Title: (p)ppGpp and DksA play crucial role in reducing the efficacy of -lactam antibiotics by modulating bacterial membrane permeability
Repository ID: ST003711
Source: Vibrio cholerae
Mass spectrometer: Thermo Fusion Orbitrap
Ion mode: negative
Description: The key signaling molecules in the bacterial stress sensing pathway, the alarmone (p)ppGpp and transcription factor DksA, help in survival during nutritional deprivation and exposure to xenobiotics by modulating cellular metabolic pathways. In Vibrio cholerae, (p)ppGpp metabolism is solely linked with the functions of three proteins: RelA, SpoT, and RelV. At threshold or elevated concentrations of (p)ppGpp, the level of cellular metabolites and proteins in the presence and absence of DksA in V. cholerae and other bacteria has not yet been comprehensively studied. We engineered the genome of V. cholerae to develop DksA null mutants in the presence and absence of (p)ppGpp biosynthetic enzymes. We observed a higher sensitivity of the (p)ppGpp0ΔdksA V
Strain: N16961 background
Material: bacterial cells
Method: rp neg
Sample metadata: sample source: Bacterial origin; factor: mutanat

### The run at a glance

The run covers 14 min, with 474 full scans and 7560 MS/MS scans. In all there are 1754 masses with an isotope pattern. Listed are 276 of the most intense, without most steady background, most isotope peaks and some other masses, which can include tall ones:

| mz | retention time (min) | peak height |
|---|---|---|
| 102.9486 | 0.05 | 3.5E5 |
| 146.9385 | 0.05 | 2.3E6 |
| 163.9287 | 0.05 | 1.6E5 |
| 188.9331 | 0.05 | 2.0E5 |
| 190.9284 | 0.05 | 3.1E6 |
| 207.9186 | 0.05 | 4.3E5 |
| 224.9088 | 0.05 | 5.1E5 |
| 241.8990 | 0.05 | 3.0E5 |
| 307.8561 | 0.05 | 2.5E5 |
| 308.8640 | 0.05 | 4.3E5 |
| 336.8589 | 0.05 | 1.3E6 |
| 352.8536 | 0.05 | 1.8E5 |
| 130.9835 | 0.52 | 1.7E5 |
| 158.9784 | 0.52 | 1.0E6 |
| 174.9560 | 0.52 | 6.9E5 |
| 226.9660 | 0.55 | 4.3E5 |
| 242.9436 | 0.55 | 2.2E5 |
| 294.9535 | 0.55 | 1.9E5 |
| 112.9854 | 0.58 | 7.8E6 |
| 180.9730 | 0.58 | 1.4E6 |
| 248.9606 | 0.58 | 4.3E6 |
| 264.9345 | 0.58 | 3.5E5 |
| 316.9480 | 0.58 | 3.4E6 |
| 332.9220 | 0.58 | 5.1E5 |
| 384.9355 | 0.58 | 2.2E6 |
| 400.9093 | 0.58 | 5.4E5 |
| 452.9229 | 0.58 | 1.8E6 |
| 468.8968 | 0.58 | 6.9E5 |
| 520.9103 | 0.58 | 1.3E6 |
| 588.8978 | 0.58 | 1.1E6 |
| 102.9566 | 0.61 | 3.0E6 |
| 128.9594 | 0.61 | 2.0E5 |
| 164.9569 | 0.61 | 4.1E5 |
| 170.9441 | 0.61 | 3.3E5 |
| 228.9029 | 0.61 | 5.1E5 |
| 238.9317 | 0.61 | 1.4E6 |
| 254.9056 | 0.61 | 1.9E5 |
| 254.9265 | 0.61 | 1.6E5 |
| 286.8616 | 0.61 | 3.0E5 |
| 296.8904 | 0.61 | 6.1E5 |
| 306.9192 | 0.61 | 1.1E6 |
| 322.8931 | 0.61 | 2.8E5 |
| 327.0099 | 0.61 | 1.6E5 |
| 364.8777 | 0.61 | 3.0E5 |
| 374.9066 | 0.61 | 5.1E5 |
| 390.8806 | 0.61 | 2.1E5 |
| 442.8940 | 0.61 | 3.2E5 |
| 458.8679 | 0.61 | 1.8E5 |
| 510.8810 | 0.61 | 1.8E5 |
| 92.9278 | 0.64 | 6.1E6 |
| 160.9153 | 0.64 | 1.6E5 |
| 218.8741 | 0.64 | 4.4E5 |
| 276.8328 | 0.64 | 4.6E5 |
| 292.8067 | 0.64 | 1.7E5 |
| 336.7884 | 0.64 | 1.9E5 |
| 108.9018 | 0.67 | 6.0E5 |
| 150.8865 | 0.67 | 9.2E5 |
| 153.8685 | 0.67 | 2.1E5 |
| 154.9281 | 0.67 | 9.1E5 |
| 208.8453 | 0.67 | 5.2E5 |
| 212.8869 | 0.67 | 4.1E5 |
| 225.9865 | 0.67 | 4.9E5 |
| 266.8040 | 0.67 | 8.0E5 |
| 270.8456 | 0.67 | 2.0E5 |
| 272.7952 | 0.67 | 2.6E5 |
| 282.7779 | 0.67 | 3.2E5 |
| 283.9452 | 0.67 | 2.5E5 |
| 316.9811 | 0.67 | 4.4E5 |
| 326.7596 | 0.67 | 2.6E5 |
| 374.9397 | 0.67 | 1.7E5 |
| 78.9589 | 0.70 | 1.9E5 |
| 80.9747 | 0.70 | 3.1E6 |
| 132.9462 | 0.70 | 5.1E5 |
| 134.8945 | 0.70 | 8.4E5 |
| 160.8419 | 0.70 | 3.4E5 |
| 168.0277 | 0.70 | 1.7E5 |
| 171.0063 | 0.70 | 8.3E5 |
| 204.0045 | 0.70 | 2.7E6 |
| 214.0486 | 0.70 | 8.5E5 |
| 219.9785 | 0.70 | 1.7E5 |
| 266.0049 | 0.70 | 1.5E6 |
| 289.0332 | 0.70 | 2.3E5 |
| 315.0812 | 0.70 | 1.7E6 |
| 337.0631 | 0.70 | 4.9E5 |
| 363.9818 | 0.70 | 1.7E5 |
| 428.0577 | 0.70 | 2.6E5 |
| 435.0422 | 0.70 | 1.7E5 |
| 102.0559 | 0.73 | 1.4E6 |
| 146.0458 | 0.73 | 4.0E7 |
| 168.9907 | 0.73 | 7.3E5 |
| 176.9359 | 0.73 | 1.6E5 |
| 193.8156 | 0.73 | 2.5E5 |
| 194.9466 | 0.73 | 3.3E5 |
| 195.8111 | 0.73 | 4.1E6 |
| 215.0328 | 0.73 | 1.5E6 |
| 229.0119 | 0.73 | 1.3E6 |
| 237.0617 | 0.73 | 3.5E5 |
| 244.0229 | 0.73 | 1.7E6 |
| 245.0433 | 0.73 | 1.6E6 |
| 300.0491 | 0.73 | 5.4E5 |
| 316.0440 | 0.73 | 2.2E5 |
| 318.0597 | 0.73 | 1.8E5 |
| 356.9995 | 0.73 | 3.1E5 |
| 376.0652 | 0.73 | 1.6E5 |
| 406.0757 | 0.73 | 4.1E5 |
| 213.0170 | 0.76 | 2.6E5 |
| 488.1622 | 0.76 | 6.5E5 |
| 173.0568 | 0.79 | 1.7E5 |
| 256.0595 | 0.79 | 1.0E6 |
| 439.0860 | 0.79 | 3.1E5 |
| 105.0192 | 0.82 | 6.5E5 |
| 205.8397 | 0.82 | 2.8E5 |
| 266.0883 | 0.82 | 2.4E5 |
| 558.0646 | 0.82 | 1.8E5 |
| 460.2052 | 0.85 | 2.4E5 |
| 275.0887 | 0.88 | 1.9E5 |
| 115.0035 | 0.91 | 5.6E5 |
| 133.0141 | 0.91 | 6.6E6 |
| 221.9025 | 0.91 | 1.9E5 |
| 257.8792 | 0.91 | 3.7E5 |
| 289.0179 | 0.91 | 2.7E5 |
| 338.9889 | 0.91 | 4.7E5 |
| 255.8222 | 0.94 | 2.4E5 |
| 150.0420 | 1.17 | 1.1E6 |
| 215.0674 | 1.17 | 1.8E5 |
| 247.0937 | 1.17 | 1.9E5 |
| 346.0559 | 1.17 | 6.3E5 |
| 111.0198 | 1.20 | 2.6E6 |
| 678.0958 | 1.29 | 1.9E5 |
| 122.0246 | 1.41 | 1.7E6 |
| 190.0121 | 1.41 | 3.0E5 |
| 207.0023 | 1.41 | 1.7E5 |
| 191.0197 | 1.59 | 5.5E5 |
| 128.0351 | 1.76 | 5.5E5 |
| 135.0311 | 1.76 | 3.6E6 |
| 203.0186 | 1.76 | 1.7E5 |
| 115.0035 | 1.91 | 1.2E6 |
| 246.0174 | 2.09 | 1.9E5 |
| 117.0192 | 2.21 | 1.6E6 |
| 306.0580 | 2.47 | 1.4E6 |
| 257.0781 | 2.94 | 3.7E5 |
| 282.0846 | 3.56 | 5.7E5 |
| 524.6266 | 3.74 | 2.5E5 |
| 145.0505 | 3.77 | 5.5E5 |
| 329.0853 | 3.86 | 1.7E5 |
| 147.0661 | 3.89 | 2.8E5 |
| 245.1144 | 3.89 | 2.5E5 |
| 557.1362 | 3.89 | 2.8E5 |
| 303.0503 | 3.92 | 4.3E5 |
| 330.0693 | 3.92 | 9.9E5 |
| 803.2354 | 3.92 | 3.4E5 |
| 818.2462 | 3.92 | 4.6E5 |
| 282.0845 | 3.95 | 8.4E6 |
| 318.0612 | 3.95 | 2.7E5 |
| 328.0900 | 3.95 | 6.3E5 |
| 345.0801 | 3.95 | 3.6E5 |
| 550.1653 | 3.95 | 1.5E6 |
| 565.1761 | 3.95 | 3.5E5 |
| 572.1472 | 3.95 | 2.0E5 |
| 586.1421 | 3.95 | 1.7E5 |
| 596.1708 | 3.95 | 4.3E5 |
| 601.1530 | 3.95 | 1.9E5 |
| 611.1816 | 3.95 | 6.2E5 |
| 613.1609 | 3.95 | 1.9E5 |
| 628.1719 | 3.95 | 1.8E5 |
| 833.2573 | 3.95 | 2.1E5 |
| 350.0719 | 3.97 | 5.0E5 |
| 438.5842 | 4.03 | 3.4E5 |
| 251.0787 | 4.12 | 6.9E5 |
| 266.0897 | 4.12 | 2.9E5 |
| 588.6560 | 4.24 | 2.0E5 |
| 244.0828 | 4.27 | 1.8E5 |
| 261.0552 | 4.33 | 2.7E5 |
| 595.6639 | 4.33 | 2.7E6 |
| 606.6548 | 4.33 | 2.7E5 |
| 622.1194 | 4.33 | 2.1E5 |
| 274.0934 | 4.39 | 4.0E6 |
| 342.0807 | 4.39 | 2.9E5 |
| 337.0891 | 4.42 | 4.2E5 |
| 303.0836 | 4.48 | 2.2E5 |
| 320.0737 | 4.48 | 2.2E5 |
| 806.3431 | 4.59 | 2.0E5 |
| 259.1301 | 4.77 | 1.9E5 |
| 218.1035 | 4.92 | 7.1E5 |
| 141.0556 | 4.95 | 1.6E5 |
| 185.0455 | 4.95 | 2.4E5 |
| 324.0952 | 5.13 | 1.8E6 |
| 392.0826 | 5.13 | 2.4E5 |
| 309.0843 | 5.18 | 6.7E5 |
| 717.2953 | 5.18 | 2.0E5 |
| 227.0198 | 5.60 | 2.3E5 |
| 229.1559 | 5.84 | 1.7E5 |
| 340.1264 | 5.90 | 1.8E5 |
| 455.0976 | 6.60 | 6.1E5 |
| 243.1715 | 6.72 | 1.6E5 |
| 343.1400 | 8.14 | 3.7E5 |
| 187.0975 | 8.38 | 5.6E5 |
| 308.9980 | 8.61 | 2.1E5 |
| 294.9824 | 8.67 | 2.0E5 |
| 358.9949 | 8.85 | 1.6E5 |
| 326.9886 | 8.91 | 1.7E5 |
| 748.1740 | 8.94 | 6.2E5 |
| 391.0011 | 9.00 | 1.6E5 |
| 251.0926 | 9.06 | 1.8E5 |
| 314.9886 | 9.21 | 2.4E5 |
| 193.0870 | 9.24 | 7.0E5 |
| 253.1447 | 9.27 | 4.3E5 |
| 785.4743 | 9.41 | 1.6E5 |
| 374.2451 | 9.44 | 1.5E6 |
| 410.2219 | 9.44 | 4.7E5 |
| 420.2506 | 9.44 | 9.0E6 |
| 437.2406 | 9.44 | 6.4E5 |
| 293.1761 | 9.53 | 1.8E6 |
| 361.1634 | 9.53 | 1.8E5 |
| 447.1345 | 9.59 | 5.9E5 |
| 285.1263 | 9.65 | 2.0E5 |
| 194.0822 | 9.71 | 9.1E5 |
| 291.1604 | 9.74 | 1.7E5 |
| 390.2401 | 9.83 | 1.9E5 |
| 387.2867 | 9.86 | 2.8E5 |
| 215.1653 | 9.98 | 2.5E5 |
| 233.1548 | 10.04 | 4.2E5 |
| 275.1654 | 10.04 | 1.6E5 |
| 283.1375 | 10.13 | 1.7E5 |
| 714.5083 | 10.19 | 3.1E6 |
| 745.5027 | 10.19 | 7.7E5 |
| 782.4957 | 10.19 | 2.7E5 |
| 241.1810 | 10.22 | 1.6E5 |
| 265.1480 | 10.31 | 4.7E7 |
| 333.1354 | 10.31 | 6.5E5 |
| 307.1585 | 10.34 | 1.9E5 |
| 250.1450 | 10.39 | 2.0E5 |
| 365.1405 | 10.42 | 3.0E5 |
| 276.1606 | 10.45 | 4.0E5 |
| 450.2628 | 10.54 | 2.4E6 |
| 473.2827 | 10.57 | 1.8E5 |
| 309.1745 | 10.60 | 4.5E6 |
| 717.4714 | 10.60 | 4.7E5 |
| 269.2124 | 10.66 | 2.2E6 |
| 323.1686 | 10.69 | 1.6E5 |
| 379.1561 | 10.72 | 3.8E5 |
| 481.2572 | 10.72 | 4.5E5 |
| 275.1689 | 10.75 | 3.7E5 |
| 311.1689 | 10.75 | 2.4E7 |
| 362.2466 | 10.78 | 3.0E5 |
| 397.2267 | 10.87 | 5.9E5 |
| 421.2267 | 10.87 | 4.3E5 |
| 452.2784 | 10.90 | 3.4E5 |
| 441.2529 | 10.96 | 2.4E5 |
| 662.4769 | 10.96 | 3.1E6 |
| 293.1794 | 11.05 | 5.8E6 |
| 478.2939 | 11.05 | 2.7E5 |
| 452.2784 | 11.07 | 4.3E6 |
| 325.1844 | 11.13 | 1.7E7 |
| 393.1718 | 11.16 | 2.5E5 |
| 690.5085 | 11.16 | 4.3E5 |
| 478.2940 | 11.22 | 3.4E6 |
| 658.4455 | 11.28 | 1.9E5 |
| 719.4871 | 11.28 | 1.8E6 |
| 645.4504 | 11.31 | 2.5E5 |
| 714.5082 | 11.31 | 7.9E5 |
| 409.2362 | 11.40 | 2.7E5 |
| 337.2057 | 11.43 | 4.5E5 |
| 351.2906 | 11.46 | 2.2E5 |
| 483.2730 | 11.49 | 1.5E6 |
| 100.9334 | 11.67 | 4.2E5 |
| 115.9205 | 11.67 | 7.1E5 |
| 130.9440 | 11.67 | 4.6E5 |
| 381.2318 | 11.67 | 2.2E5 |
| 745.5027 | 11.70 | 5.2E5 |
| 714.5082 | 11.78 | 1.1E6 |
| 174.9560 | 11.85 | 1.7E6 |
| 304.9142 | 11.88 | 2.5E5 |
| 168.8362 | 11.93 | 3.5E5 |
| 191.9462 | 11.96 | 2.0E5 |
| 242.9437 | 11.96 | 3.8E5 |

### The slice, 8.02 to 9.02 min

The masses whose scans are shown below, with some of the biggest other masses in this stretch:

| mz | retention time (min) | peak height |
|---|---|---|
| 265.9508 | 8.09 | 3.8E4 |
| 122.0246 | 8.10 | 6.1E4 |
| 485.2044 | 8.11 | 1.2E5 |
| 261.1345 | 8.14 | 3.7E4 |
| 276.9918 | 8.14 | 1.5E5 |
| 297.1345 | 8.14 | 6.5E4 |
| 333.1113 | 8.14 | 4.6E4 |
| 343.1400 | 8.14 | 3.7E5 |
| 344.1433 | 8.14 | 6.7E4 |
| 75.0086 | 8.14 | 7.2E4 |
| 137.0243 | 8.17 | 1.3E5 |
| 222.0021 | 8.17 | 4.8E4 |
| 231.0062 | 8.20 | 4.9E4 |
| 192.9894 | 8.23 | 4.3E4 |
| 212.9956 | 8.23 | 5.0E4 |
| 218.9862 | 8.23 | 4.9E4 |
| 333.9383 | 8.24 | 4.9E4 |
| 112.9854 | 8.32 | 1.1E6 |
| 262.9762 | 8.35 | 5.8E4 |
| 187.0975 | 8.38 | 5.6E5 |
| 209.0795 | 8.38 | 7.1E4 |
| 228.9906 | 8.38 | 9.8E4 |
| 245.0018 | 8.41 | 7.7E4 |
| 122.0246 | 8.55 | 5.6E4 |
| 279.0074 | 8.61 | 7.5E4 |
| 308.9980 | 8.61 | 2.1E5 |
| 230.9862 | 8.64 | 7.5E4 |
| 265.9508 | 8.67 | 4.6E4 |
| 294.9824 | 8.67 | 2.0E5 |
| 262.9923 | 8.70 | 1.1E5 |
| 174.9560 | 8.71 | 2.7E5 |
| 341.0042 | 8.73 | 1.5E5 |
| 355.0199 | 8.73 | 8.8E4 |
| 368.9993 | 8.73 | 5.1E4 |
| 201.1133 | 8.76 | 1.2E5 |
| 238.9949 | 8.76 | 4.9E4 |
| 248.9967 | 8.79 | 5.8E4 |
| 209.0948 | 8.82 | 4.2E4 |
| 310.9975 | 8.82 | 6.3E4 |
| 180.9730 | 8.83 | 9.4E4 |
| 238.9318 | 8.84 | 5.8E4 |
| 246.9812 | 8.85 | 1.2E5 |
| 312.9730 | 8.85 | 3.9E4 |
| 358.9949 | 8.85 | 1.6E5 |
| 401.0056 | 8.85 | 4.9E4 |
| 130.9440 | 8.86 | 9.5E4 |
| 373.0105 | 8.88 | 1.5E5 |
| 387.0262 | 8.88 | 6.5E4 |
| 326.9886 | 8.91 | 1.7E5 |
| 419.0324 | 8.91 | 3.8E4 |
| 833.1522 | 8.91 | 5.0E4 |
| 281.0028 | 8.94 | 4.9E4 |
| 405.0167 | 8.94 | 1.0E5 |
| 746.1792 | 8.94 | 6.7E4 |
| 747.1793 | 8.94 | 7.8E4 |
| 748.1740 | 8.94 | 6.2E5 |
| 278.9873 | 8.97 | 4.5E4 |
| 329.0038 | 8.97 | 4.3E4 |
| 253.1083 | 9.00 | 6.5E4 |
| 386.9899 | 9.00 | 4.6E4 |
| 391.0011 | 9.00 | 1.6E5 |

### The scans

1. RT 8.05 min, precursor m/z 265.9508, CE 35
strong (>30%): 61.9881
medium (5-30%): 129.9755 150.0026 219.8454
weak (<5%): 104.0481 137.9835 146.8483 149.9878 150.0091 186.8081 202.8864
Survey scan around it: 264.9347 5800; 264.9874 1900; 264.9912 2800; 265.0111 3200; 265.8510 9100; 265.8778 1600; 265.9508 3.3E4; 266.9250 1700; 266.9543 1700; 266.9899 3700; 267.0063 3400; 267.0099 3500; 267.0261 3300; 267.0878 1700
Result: Reads as salt cluster ion (C3H3NO9Na3-).

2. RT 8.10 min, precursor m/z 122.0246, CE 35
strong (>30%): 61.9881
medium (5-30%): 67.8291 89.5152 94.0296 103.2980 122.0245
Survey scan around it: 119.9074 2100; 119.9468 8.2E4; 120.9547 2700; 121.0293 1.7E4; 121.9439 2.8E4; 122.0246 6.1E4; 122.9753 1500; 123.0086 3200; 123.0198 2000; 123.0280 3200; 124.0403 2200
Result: Best ion formula, uncertain: C6H4NO2-. Some main peaks are unassigned, so the spectrum may be mixed.

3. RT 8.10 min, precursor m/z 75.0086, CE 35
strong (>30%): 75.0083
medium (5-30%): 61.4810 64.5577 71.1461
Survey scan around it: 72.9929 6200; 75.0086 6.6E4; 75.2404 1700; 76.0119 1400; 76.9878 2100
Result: Best ion formula, uncertain: C2H3O3-. This scan alone may not settle the call.

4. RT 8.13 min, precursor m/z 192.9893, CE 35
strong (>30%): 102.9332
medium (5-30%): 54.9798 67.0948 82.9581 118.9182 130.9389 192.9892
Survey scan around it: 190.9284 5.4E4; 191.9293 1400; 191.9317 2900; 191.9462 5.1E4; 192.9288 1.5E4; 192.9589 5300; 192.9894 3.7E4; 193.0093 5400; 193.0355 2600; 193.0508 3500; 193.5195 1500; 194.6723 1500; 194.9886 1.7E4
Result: Reads as inorganic or metal-containing ion.

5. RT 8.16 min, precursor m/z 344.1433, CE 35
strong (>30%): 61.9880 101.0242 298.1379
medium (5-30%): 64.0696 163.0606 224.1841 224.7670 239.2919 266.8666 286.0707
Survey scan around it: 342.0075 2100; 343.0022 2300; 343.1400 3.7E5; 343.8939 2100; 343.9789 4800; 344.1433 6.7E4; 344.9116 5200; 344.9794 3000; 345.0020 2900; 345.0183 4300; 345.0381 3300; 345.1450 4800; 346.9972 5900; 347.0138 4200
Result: Best ion formula, uncertain: C16H23O8-. The selected precursor is its M+1 isotope peak.

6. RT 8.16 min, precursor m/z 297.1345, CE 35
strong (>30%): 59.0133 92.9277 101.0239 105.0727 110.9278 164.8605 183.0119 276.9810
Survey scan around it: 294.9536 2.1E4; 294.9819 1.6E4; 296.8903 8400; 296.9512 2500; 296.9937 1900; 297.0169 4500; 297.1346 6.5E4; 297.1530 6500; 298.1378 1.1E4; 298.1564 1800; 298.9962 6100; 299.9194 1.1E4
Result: Ion formula C15H21O6-; adduct and structure open. This scan alone may not settle the call. Some main peaks are unassigned, so the spectrum may be mixed.

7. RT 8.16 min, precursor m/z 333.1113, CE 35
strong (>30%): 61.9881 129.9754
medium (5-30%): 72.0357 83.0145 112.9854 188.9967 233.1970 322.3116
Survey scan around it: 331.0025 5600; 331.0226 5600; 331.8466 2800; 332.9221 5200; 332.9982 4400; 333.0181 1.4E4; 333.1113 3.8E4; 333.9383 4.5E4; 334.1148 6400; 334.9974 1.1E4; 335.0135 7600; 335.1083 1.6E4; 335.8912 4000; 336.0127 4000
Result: Appears at about the same time as scan 6, and the two masses fit one molecule, C15H22O6, as [M-H]- there and [M+Cl]- here. So this ion is probably C15H22ClO6-.

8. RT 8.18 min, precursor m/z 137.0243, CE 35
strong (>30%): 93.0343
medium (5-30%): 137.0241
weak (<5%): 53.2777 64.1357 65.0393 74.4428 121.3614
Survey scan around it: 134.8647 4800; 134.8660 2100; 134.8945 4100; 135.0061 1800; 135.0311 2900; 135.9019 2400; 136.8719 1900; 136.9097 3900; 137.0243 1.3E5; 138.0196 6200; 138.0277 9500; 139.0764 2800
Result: [M-H]- of C7H6O3; best candidate, uncertain: Salicylic acid, O=C(O)c1ccccc1O.
Candidates for C7H6O3 [M-H]-, with the chance of each:
- 54% Salicylic acid, O=C(O)c1ccccc1O
- 13% 4-Hydroxybenzoic acid, O=C(O)c1ccc(O)cc1
- 4% 5-oxocyclohexa-1,3-diene-1-carboxylic acid, O=C1C=CC=C(C(=O)O)C1
- 29% none of these
Annotated peaks:
- 65.0393 = C5H5- (loss of C2O3)
- 93.0343 = C6H5O- (loss of CO2)
- 137.0241 = C7H5O3- precursor

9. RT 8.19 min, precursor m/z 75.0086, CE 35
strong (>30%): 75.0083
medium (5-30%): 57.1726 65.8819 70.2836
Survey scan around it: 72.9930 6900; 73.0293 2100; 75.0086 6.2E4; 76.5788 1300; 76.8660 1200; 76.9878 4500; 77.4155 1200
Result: Best ion formula, uncertain: C2H3O3-. This scan alone may not settle the call.

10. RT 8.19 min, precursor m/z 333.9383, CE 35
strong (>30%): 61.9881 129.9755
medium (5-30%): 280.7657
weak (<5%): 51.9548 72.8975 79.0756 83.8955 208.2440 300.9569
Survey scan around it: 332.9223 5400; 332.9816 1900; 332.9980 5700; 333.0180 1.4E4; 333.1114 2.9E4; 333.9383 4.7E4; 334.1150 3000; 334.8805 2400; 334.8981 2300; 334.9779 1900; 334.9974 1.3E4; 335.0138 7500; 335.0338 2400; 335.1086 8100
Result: Reads as salt cluster ion (C4NO7F6Na2-). This scan alone may not settle the call.

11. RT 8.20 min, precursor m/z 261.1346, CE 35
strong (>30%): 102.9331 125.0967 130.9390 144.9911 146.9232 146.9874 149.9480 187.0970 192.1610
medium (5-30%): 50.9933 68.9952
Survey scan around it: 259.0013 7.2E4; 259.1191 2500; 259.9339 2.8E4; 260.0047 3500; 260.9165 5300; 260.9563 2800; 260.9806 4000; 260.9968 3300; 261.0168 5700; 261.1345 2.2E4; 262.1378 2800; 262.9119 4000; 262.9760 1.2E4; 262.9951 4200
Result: Ion formula C12H21O6-; adduct and structure open. Some main peaks are unassigned, so the spectrum may be mixed.

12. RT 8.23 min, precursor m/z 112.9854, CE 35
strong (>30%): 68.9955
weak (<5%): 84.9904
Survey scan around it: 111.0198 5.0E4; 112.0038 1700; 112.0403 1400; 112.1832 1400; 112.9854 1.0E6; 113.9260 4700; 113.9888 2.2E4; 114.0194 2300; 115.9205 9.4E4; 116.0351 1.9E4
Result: [M-H]- of C2HF3O2, probably Trifluoroacetic acid, O=C(O)C(F)(F)F.
Candidates for C2HF3O2 [M-H]-, with the chance of each:
- 81% Trifluoroacetic acid, O=C(O)C(F)(F)F
- 19% none of these
Annotated peaks:
- 68.9955 = CF3- (loss of CO2)

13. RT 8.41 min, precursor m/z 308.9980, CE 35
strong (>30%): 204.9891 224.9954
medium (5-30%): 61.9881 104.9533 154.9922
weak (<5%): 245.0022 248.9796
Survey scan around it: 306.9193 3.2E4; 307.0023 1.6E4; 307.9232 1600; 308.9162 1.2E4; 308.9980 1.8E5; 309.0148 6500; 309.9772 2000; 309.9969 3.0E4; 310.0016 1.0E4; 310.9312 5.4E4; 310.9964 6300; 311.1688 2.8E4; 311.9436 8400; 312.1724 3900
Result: Likely formula C6H5F7O2 ([M-H+HCOONa]-, ion C7H5F7NaO4-). Another ion of the same compound would help confirm this.
Annotated peaks:
- 224.9954 = C6H3F5NaO2- (loss of CH2F2O2)
- 245.0022 = C6H4F6NaO2- (loss of CHFO2)

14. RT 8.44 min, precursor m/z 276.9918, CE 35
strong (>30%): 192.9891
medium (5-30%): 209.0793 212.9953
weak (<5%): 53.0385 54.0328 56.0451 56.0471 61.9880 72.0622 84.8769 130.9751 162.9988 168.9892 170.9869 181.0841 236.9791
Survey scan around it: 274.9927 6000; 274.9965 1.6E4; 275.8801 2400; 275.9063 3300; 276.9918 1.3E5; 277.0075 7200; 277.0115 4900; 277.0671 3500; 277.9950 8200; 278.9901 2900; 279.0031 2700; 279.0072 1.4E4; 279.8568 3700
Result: Ion formula C6H4F6NaO4-; adduct and structure open. Another ion of the same compound would help confirm this.
Annotated peaks:
- 168.9892 = C3H2F4NaO2- (loss of C3H2F2O2)
- 170.9869 = C5F5O-
- 192.9891 = C5H2F4NaO2- (loss of CH2F2O2)
- 212.9953 = C5H3F5NaO2- (loss of CHFO2)

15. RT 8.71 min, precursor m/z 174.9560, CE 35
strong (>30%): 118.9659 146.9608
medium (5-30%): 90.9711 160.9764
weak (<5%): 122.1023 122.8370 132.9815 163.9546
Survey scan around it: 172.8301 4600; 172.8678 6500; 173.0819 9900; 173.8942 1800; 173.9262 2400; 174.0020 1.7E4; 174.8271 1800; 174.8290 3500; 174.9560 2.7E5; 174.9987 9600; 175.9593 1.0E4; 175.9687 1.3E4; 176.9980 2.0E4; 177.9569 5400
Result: Reads as calcium adduct ion (CaC3H3O6-).

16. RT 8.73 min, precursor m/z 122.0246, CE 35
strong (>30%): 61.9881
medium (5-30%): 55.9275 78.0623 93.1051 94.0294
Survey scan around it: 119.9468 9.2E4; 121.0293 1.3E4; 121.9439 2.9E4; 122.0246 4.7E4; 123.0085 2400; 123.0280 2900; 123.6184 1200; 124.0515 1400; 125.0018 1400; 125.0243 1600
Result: Best ion formula, uncertain: C6H4NO2-. This scan alone may not settle the call. Some main peaks are unassigned, so the spectrum may be mixed.

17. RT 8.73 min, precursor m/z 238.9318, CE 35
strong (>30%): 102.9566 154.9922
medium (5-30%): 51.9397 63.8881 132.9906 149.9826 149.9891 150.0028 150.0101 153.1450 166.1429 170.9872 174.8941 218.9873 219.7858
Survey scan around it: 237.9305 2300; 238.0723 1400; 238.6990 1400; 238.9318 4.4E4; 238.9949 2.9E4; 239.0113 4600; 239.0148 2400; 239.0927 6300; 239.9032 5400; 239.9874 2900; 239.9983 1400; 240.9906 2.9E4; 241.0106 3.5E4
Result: Reads as salt cluster ion (C3H3O6ClNa3-). This scan alone may not settle the call. The spectrum may be mixed.

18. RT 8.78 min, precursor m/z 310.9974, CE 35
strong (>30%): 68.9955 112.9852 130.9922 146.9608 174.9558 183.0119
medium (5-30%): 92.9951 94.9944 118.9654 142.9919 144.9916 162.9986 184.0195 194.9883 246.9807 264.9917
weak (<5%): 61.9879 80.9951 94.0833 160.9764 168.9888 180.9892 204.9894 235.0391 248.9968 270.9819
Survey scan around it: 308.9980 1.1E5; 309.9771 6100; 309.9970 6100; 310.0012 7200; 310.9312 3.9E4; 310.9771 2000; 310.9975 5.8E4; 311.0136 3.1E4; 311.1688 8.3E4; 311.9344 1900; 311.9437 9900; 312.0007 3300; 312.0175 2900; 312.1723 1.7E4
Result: Unknown. The spectrum may be mixed.

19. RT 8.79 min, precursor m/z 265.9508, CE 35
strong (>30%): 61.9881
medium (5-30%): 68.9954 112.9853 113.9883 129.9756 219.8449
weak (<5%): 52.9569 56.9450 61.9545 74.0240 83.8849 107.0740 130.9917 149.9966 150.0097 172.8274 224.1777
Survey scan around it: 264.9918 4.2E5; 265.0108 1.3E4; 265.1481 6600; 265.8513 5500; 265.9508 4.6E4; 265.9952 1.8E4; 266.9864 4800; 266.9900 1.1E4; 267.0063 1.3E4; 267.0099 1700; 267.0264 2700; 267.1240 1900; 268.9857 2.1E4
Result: Reads as salt cluster ion (C3H3NO9Na3-).

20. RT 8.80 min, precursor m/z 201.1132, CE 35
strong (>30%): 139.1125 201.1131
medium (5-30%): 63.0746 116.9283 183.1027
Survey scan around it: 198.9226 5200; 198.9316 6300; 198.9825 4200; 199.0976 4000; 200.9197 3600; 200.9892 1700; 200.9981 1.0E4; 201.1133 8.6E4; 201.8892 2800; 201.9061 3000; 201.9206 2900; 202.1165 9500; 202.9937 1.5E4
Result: Likely formula C10H18O4 ([M-H]-, ion C10H17O4-).
Annotated peaks:
- 139.1125 = C9H15O- (loss of CH2O3)
- 183.1027 = C10H15O3- (loss of H2O)
- 201.1131 = C10H17O4- precursor

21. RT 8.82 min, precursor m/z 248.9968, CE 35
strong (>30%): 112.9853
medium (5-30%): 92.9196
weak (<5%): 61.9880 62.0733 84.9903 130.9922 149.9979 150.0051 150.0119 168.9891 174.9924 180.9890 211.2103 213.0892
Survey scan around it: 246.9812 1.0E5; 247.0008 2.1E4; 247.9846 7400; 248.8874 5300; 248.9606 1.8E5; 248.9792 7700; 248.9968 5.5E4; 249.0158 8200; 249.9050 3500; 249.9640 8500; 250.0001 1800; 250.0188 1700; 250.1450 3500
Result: Reads as inorganic or metal-containing ion. The spectrum may be mixed.

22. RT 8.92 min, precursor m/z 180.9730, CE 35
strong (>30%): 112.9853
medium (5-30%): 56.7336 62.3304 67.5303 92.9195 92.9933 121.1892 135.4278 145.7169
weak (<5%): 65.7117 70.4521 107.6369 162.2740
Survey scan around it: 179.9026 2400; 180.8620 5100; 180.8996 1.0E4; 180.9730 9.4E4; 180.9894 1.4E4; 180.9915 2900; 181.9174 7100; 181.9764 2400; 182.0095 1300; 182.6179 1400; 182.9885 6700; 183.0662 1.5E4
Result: Reads as inorganic or metal-containing ion. This scan alone may not settle the call.

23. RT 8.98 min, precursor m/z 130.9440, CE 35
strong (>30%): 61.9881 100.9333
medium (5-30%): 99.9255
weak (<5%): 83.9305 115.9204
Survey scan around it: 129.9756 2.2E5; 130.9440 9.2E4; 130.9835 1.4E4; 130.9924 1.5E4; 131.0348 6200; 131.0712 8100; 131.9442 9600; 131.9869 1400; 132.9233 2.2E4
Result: Reads as inorganic or metal-containing ion.

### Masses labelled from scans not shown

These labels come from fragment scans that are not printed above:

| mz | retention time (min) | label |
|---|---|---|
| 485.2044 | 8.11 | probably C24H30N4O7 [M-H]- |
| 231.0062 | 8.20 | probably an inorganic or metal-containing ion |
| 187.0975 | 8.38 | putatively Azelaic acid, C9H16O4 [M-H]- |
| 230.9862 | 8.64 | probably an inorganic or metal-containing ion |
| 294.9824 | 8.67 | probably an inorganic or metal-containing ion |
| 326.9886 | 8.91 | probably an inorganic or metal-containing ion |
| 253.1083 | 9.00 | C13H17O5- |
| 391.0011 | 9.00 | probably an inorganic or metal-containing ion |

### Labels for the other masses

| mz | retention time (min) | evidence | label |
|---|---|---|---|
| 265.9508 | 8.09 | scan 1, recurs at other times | probably a salt cluster ion (perhaps background, or a peak's tail) |
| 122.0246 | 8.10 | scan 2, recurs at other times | tentatively C6H4NO2- (the spectrum may be mixed) (perhaps background, or a peak's tail) |
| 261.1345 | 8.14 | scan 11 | probably C12H21O6- (the spectrum may be mixed) |
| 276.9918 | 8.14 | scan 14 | probably C6H4F6NaO4- |
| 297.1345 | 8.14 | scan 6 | probably C15H21O6- (the spectrum may be mixed), which with 343.1400 and 333.1113 fits [M-H]- of C15H22O6 |
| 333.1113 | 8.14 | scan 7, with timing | probably [M+Cl]- of the molecule that gives 297.1345 (C15H22O6) |
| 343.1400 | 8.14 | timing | probably [M+HCOO]- of the molecule that gives 297.1345 (C15H22O6) |
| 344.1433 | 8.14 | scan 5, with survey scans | probably an isotope peak of 343.1400 |
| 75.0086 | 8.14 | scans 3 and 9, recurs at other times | tentatively C2H3O3- (perhaps background, or a peak's tail) |
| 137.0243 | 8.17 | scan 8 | tentatively Salicylic acid, C7H6O3 [M-H]- |
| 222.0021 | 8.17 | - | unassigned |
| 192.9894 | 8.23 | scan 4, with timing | probably an in-source fragment of the molecule that gives 276.9918 (C6H4F6NaO4-) |
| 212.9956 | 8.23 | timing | probably an in-source fragment of the molecule that gives 276.9918 (C6H4F6NaO4-) |
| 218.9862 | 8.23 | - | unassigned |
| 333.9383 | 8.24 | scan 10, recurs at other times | probably a salt cluster ion (perhaps background, or a peak's tail) |
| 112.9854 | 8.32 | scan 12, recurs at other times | likely Trifluoroacetic acid, C2HF3O2 [M-H]-, usually a lab contaminant (perhaps background, or a peak's tail) |
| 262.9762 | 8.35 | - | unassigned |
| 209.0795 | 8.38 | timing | probably [M+Na-2H]- of the molecule that gives 187.0975 (putatively Azelaic acid) |
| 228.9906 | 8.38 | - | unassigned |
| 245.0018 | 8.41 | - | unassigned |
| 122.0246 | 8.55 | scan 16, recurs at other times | tentatively C6H4NO2- (the spectrum may be mixed) (perhaps background, or a peak's tail) |
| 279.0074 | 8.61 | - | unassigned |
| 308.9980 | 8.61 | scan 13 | probably C6H5F7O2 [M-H+HCOONa]- |
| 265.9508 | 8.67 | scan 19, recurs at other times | probably a salt cluster ion (perhaps background, or a peak's tail) |
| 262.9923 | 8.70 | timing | probably [M+Na-2H]- of the molecule that gives 308.9980 (C6H5F7O2) |
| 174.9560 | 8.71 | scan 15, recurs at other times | probably a calcium adduct ion (perhaps background, or a peak's tail) |
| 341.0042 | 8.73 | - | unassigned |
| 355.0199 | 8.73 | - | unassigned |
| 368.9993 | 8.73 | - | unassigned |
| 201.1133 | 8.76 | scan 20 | probably C10H18O4 [M-H]- |
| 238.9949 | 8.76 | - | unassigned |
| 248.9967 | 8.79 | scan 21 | probably an inorganic or metal-containing ion |
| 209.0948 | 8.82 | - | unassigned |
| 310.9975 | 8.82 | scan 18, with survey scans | probably an isotope peak of 308.9980 |
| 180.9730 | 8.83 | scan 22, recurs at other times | probably an inorganic or metal-containing ion (perhaps background, or a peak's tail) |
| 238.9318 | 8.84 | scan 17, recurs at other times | probably a salt cluster ion (perhaps background, or a peak's tail) |
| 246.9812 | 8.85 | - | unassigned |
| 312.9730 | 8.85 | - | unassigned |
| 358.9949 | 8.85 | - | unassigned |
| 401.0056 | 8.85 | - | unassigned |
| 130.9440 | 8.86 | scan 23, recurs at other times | probably an inorganic or metal-containing ion (perhaps background, or a peak's tail) |
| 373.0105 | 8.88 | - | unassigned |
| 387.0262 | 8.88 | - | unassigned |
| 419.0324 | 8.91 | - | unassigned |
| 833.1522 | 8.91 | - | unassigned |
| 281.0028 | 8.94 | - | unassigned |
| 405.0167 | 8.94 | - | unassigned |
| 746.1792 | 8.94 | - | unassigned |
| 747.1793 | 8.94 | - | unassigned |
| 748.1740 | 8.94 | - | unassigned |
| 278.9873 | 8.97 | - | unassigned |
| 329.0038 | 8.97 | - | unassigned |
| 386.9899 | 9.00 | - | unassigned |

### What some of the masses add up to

- At 8.14 min, 3 masses probably come from one molecule, C15H22O6: 297.1345 [M-H]-, 343.1400 [M+HCOO]- and 333.1113 [M+Cl]-.
- At 8.38 min, 2 masses probably come from one molecule, putatively Azelaic acid (C9H16O4): 187.0975 [M-H]- and 209.0795 [M+Na-2H]-.
- At 8.61 min, 2 masses probably come from one molecule, C6H5F7O2: 308.9980 [M-H+HCOONa]- and 262.9923 [M+Na-2H]-.